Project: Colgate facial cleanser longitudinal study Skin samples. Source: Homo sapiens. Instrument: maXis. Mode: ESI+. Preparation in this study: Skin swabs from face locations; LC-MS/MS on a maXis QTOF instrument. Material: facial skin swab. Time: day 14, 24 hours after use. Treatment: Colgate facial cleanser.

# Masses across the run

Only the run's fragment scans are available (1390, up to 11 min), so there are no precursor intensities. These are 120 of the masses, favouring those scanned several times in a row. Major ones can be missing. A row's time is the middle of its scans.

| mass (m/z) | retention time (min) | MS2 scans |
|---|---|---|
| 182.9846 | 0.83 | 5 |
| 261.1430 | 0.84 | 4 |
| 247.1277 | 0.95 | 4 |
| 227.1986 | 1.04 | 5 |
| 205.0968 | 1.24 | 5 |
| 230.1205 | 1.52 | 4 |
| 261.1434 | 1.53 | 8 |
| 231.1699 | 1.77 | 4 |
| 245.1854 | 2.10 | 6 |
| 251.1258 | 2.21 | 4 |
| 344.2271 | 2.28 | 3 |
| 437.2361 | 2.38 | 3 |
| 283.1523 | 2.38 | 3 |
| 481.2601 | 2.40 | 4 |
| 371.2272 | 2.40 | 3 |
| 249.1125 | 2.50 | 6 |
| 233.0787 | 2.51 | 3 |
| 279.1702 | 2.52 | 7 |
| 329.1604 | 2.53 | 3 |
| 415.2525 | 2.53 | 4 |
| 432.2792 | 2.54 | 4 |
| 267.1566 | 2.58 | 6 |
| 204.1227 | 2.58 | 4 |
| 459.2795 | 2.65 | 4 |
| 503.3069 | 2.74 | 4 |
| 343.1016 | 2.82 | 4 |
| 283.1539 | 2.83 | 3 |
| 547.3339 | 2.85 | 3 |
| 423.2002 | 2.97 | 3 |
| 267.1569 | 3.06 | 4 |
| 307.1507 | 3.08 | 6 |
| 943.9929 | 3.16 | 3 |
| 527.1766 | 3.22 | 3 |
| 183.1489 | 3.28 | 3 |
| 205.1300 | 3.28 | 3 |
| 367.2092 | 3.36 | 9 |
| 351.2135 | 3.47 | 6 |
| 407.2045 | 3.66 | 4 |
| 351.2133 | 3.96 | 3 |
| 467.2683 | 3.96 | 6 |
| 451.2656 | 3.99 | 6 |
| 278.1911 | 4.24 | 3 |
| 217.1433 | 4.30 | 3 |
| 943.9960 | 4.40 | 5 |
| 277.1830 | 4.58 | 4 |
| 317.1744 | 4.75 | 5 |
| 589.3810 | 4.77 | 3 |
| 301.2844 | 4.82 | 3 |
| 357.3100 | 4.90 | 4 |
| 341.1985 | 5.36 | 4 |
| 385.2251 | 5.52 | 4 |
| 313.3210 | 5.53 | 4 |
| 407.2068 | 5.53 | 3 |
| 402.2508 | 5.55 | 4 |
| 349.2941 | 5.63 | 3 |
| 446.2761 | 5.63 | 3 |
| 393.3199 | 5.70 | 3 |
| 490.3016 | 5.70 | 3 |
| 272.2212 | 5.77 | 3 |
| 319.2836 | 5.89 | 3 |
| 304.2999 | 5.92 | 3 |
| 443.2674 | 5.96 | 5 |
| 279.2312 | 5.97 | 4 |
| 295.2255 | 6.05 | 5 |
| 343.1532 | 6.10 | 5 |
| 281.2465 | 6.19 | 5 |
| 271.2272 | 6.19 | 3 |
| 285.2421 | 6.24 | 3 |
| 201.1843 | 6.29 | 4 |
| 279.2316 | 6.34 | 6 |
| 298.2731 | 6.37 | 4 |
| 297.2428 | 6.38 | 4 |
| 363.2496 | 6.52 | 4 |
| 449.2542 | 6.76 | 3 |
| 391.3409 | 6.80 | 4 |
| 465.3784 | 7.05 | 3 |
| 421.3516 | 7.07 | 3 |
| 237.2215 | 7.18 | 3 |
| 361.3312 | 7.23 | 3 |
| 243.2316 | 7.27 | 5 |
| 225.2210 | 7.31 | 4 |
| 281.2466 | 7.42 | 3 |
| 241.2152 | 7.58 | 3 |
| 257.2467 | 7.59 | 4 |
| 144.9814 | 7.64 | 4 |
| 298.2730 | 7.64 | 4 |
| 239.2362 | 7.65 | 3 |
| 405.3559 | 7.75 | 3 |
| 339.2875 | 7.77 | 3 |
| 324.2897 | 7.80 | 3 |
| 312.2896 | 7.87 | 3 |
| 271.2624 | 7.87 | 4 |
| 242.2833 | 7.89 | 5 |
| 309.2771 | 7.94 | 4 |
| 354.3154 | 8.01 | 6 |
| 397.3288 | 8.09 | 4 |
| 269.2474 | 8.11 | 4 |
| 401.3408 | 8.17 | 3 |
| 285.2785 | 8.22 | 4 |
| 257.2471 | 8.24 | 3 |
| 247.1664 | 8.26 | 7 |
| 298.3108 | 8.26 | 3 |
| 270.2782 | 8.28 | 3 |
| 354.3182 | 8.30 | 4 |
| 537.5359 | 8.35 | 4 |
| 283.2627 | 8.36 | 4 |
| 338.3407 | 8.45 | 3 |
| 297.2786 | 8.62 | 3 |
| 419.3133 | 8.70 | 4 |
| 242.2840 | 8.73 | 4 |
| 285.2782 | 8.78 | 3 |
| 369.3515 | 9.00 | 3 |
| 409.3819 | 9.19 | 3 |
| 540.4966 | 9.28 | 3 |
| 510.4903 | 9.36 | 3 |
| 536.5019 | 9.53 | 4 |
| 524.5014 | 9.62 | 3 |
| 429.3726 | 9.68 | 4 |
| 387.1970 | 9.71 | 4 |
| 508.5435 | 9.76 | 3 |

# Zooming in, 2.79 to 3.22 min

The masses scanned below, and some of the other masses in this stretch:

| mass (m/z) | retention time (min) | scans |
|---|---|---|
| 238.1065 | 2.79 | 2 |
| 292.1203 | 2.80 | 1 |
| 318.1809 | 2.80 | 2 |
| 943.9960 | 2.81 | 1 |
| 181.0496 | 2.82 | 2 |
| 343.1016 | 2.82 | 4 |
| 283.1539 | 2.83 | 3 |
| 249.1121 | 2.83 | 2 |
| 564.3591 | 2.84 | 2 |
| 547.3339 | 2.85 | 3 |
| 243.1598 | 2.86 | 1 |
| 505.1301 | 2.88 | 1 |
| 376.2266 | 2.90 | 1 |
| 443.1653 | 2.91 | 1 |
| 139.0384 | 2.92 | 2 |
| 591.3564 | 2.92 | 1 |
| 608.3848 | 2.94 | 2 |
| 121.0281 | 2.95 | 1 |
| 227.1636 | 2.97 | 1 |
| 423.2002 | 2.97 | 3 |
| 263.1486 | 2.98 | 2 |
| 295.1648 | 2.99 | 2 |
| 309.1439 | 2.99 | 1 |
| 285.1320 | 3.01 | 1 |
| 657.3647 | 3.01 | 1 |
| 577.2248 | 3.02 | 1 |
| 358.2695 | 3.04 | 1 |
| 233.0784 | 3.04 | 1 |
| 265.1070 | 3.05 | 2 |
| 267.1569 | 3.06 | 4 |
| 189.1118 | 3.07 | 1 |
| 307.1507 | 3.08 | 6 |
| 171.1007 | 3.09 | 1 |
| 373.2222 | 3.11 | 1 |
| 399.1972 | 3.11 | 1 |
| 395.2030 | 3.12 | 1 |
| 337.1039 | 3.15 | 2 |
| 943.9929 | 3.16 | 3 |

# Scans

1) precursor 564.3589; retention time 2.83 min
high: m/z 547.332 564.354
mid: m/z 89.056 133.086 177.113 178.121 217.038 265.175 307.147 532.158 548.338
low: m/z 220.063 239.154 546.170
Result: Composition C24H54NO13+; not identified further. A better scan would help confirm this.

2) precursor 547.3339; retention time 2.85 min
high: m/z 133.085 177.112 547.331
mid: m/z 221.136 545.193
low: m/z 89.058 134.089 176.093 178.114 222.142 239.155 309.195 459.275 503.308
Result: [M+H]+ of C24H50O13; best candidate, uncertain: dodecaethylene glycol, OCCOCCOCCOCCOCCOCCOCCOCCOCCOCCOCCOCCO. Confidence 0.56.
Annotated peaks: 133.085 C6H13O3+; 177.112 C8H17O4+; 221.136 C10H21O5+; 503.308 C22H47O12+ (loss of C2H4O); 547.331 C24H51O13+ (precursor)
Ranked candidates for C24H50O13 [M+H]+: dodecaethylene glycol, OCCOCCOCCOCCOCCOCCOCCOCCOCCOCCOCCOCCO, p=56%; OCCOCCOCCOCCOCCOCCCCOCCOCCOCCOCCOCCOO, p=15%; other, p=29%

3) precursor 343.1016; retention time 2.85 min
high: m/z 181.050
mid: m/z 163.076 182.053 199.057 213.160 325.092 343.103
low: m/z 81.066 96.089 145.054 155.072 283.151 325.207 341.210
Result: C15H19O9+; most likely C15H18O9 as [M+H]+. No structure assigned. A better scan would help confirm this. Confidence 0.73.
Annotated peaks: 163.076 C10H11O2+ (loss of C5H8O7); 181.050 C9H9O4+ (loss of C6H10O5); 325.092 C15H17O8+ (loss of H2O); 343.103 C15H19O9+ (precursor)

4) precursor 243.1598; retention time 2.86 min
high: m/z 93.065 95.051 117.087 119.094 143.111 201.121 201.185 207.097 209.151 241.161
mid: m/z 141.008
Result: Tentative composition C13H23O4+. A better scan would help confirm this. Some main peaks are unassigned, so the spectrum may be mixed.

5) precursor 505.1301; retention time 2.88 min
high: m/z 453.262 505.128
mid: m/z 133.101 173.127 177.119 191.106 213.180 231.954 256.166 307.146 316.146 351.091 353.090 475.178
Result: Tentative composition C22H26NaO12+. A better scan would help confirm this.

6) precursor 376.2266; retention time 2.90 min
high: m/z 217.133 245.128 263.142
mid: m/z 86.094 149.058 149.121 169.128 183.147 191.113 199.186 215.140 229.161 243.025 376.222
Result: Tentative composition C17H34N3O4S+.

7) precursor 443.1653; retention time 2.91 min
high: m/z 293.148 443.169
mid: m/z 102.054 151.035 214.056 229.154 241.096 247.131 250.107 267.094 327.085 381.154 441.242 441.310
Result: Tentative composition C22H28NaO8+. A better scan would help confirm this. Some main peaks are unassigned, so the spectrum may be mixed.

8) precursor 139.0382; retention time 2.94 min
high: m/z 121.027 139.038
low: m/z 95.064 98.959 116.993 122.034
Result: C7H7O3+; most likely C7H6O3 as [M+H]+. No structure assigned. Confidence 0.86.
Annotated peaks: 121.027 C7H5O2+ (loss of H2O); 139.038 C7H7O3+ (precursor)
Ranked candidates for C7H6O3 [M+H]+: Salicylic acid, O=C(O)c1ccccc1O, p=30%; 4-Hydroxybenzoic acid, O=C(O)c1ccc(O)cc1, p=8%; 3-Hydroxytropolone, O=c1ccccc(O)c1O, p=4%; 2,4-Dihydroxybenzaldehyde, O=Cc1ccc(O)cc1O, p=3%; other, p=55%

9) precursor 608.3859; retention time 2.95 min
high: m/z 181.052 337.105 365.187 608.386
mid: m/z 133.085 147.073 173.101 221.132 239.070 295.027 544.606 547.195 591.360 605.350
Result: Composition C26H58NO14+; not identified further. A better scan would help confirm this. Some main peaks are unassigned, so the spectrum may be mixed.

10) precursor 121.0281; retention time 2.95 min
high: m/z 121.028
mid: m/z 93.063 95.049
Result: Tentative composition C7H5O2+. Another ion of the same compound would help confirm this.

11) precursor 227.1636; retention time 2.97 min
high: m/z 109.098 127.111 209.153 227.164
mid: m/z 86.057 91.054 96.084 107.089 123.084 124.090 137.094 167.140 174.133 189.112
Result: C13H23O3+; most likely C13H22O3 as [M+H]+. No structure assigned.

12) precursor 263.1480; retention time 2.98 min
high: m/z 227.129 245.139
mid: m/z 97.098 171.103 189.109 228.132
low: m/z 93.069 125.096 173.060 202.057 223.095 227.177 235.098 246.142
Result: C12H23O6+; most likely C12H22O6 as [M+H]+. No structure assigned. A better scan would help confirm this. Confidence 0.90.
Annotated peaks: 93.069 C7H9+; 125.096 C8H13O+ (loss of C4H10O5); 227.129 C12H19O4+ (loss of 2 H2O); 245.139 C12H21O5+ (loss of H2O)

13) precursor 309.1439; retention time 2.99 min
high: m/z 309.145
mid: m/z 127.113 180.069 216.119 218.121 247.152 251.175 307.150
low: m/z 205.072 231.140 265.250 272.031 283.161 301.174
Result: Tentative composition C15H21N2O5+. A better scan would help confirm this.

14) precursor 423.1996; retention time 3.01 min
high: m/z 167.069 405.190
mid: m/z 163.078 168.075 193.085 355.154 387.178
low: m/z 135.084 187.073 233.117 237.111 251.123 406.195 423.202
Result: [M+H]+ of C22H30O8; best candidate, uncertain: 5,5'-Dimethoxysecoisolariciresinol, COc1cc(CC(CO)C(CO)Cc2cc(OC)c(O)c(OC)c2)cc(OC)c1O. Confidence 0.55.
Annotated peaks: 167.069 C9H11O3+; 193.085 C11H13O3+; 233.117 C14H17O3+ (loss of C8H14O5); 237.111 C13H17O4+ (loss of C9H14O4); 355.154 C21H23O5+; 387.178 C22H27O6+ (loss of 2 H2O); 405.190 C22H29O7+ (loss of H2O); 423.202 C22H31O8+ (precursor)
Ranked candidates for C22H30O8 [M+H]+: 5,5'-Dimethoxysecoisolariciresinol, COc1cc(CC(CO)C(CO)Cc2cc(OC)c(O)c(OC)c2)cc(OC)c1O, p=55%; other, p=45%

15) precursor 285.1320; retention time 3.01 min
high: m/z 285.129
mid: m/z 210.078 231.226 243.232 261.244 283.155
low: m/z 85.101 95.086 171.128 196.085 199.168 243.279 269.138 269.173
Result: Appears at about the same time as scan 12, and together they fit one molecule, C12H22O6, as [M+H]+ there and [M+Na]+ here. That would make the ion C12H22NaO6+.

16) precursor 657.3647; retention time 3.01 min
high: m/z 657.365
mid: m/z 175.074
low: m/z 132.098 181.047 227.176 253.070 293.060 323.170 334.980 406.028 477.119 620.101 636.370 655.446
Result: Tentative composition C28H58NaO15+. Another ion of the same compound would help confirm this.

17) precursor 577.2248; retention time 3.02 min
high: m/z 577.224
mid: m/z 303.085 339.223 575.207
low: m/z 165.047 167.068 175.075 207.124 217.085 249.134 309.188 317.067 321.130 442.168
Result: Tentative composition C27H38NaO12+. A better scan would help confirm this.

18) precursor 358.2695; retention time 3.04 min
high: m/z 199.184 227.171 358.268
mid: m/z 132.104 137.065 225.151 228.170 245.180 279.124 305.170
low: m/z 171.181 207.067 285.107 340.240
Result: Composition C18H36N3O4+; not identified further. A better scan would help confirm this. Some main peaks are unassigned, so the spectrum may be mixed.

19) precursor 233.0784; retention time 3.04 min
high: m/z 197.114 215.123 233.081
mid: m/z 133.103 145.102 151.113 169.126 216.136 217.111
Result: Tentative composition C13H13O4+. A better scan would help confirm this. Some main peaks are unassigned, so the spectrum may be mixed.

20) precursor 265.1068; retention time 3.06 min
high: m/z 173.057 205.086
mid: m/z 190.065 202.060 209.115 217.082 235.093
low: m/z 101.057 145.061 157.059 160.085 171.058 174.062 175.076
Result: Tentative composition C14H17O5+. A better scan would help confirm this.

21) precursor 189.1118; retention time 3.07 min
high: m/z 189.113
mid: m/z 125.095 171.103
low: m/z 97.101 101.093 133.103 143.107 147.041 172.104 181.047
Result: [M+H]+ of C9H16O4; best candidate, uncertain: Azelaic acid, O=C(O)CCCCCCCC(=O)O. Confidence 0.65.
Annotated peaks: 97.101 C7H13+ (loss of C2H4O4); 125.095 C8H13O+ (loss of CH2O2 + H2O); 143.107 C8H15O2+ (loss of CH2O2); 171.103 C9H15O3+ (loss of H2O); 189.113 C9H17O4+ (precursor)
Ranked candidates for C9H16O4 [M+H]+: Azelaic acid, O=C(O)CCCCCCCC(=O)O, p=65%; other, p=35%

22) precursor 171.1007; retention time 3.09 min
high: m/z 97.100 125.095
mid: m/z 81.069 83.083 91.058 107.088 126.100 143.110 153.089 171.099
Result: Elutes with scan 21, and the two masses fit one molecule, C9H16O4, as [M+H]+ there and [M+H-H2O]+ here. So this ion is probably C9H15O3+.
Annotated peaks: 81.069 C6H9+ (loss of C3H6O3); 97.100 C7H13+ (loss of C2H2O3); 125.095 C8H13O+ (loss of CH2O2)

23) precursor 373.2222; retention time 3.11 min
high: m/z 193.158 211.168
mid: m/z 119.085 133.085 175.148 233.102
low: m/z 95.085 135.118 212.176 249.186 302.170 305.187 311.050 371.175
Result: Tentatively CC1=C(CCC(C)OC2OC(CO)C(O)C(O)C2O)C(C)(C)CC(=O)C1 or a related isomer (C19H32O7, [M+H]+). Confidence 0.51.
Annotated peaks: 95.085 C7H11+; 119.085 C9H11+; 133.085 C6H13O3+; 135.118 C10H15+; 175.148 C13H19+ (loss of C6H14O7); 193.158 C13H21O+ (loss of C6H12O6); 211.168 C13H23O2+ (loss of C6H10O5); 233.102 C10H17O6+ (loss of C9H16O); 249.186 C16H25O2+ (loss of C3H8O5)

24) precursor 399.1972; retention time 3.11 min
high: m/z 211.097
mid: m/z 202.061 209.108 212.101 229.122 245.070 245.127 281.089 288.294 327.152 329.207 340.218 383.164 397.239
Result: Appears at about the same time as scan 21, and the two masses fit one molecule, C9H16O4, as [M+H]+ there and [2M+Na]+ here. The ion is then C18H32NaO8+.

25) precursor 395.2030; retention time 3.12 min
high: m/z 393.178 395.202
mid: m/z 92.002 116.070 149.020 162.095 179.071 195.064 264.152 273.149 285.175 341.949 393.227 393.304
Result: Comes out with scan 23, and together they fit one molecule, C19H32O7, as [M+H]+ there and [M+Na]+ here. That would make the ion C19H32NaO7+.

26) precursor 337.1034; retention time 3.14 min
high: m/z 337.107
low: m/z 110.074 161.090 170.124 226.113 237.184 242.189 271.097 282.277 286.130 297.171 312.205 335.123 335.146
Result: Tentative composition C18H18NaO5+. Another ion of the same compound would help confirm this.

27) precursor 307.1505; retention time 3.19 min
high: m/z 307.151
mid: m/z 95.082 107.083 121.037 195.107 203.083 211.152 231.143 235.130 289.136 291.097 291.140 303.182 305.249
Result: Tentative composition C15H24NaO5+. A better scan would help confirm this.

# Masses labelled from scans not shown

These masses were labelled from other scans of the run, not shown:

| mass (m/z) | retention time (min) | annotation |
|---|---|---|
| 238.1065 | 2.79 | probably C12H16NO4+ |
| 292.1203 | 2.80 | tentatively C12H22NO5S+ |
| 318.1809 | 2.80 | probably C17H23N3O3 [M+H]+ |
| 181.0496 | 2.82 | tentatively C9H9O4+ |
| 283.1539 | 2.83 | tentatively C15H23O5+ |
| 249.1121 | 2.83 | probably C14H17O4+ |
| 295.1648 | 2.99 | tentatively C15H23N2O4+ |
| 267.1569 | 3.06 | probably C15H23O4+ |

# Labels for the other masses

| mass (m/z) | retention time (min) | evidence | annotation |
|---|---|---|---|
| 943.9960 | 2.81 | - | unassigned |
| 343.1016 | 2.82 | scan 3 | probably C15H18O9 [M+H]+ |
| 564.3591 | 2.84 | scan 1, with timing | probably [M+NH4]+ of the molecule that gives 547.3339 (tentatively dodecaethylene glycol), usually a lab contaminant |
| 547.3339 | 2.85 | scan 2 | tentatively dodecaethylene glycol, C24H50O13 [M+H]+, usually a lab contaminant |
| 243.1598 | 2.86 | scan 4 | tentatively C13H23O4+ (the spectrum may be mixed) |
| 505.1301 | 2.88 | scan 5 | tentatively C22H26NaO12+ |
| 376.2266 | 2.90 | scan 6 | tentatively C17H34N3O4S+ |
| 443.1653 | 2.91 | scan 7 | tentatively C22H28NaO8+ (the spectrum may be mixed) |
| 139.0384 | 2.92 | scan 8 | probably C7H6O3 [M+H]+ |
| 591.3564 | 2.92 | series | probably a PEG-type polymer or detergent, in a series with steps of C2H4O |
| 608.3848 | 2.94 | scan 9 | probably C26H58NO14+ (the spectrum may be mixed) |
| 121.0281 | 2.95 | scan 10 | tentatively C7H5O2+ |
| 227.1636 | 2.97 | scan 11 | probably C13H22O3 [M+H]+ |
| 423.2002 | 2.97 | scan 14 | tentatively 5,5'-Dimethoxysecoisolariciresinol, C22H30O8 [M+H]+ |
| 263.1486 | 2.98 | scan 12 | probably C12H22O6 [M+H]+ |
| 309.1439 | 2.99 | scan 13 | tentatively C15H21N2O5+ |
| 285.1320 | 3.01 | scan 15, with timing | probably [M+Na]+ of the molecule that gives 263.1486 (C12H22O6) |
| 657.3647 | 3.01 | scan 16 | tentatively C28H58NaO15+ |
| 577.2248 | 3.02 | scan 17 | tentatively C27H38NaO12+ |
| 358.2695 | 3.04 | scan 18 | probably C18H36N3O4+ (the spectrum may be mixed) |
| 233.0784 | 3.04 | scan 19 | tentatively C13H13O4+ (the spectrum may be mixed) |
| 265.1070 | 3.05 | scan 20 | tentatively C14H17O5+ |
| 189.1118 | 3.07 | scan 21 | tentatively Azelaic acid, C9H16O4 [M+H]+ |
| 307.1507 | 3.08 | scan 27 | tentatively C15H24NaO5+ |
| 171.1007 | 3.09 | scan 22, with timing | probably [M+H-H2O]+ of the molecule that gives 189.1118 (tentatively Azelaic acid) |
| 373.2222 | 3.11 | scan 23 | tentatively CC1=C(CCC(C)OC2OC(CO)C(O)C(O)C2O)C(C)(C)CC(=O)C1 or an isomer, C19H32O7 [M+H]+ |
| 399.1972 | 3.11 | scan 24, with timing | probably [2M+Na]+ of the molecule that gives 189.1118 (tentatively Azelaic acid) |
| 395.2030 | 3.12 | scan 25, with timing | probably [M+Na]+ of the molecule that gives 373.2222 (C19H32O7) |
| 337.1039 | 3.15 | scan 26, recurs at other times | tentatively C18H18NaO5+ (perhaps background, or a peak's tail) |
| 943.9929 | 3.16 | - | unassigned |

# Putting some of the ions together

- At 2.85 min, 2 masses probably come from one molecule, tentatively dodecaethylene glycol (C24H50O13), usually a lab contaminant: 547.3339 [M+H]+ and 564.3591 [M+NH4]+.
- At 2.98 min, 2 masses probably come from one molecule, C12H22O6: 263.1486 [M+H]+ and 285.1320 [M+Na]+.
- At 3.07 min, 3 masses probably come from one molecule, tentatively Azelaic acid (C9H16O4): 189.1118 [M+H]+, 171.1007 [M+H-H2O]+ and 399.1972 [2M+Na]+.
- At 3.11 min, 2 masses probably come from one molecule, tentatively CC1=C(CCC(C)OC2OC(CO)C(O)C(O)C2O)C(C)(C)CC(=O)C1 or an isomer (C19H32O7): 373.2222 [M+H]+ and 395.2030 [M+Na]+.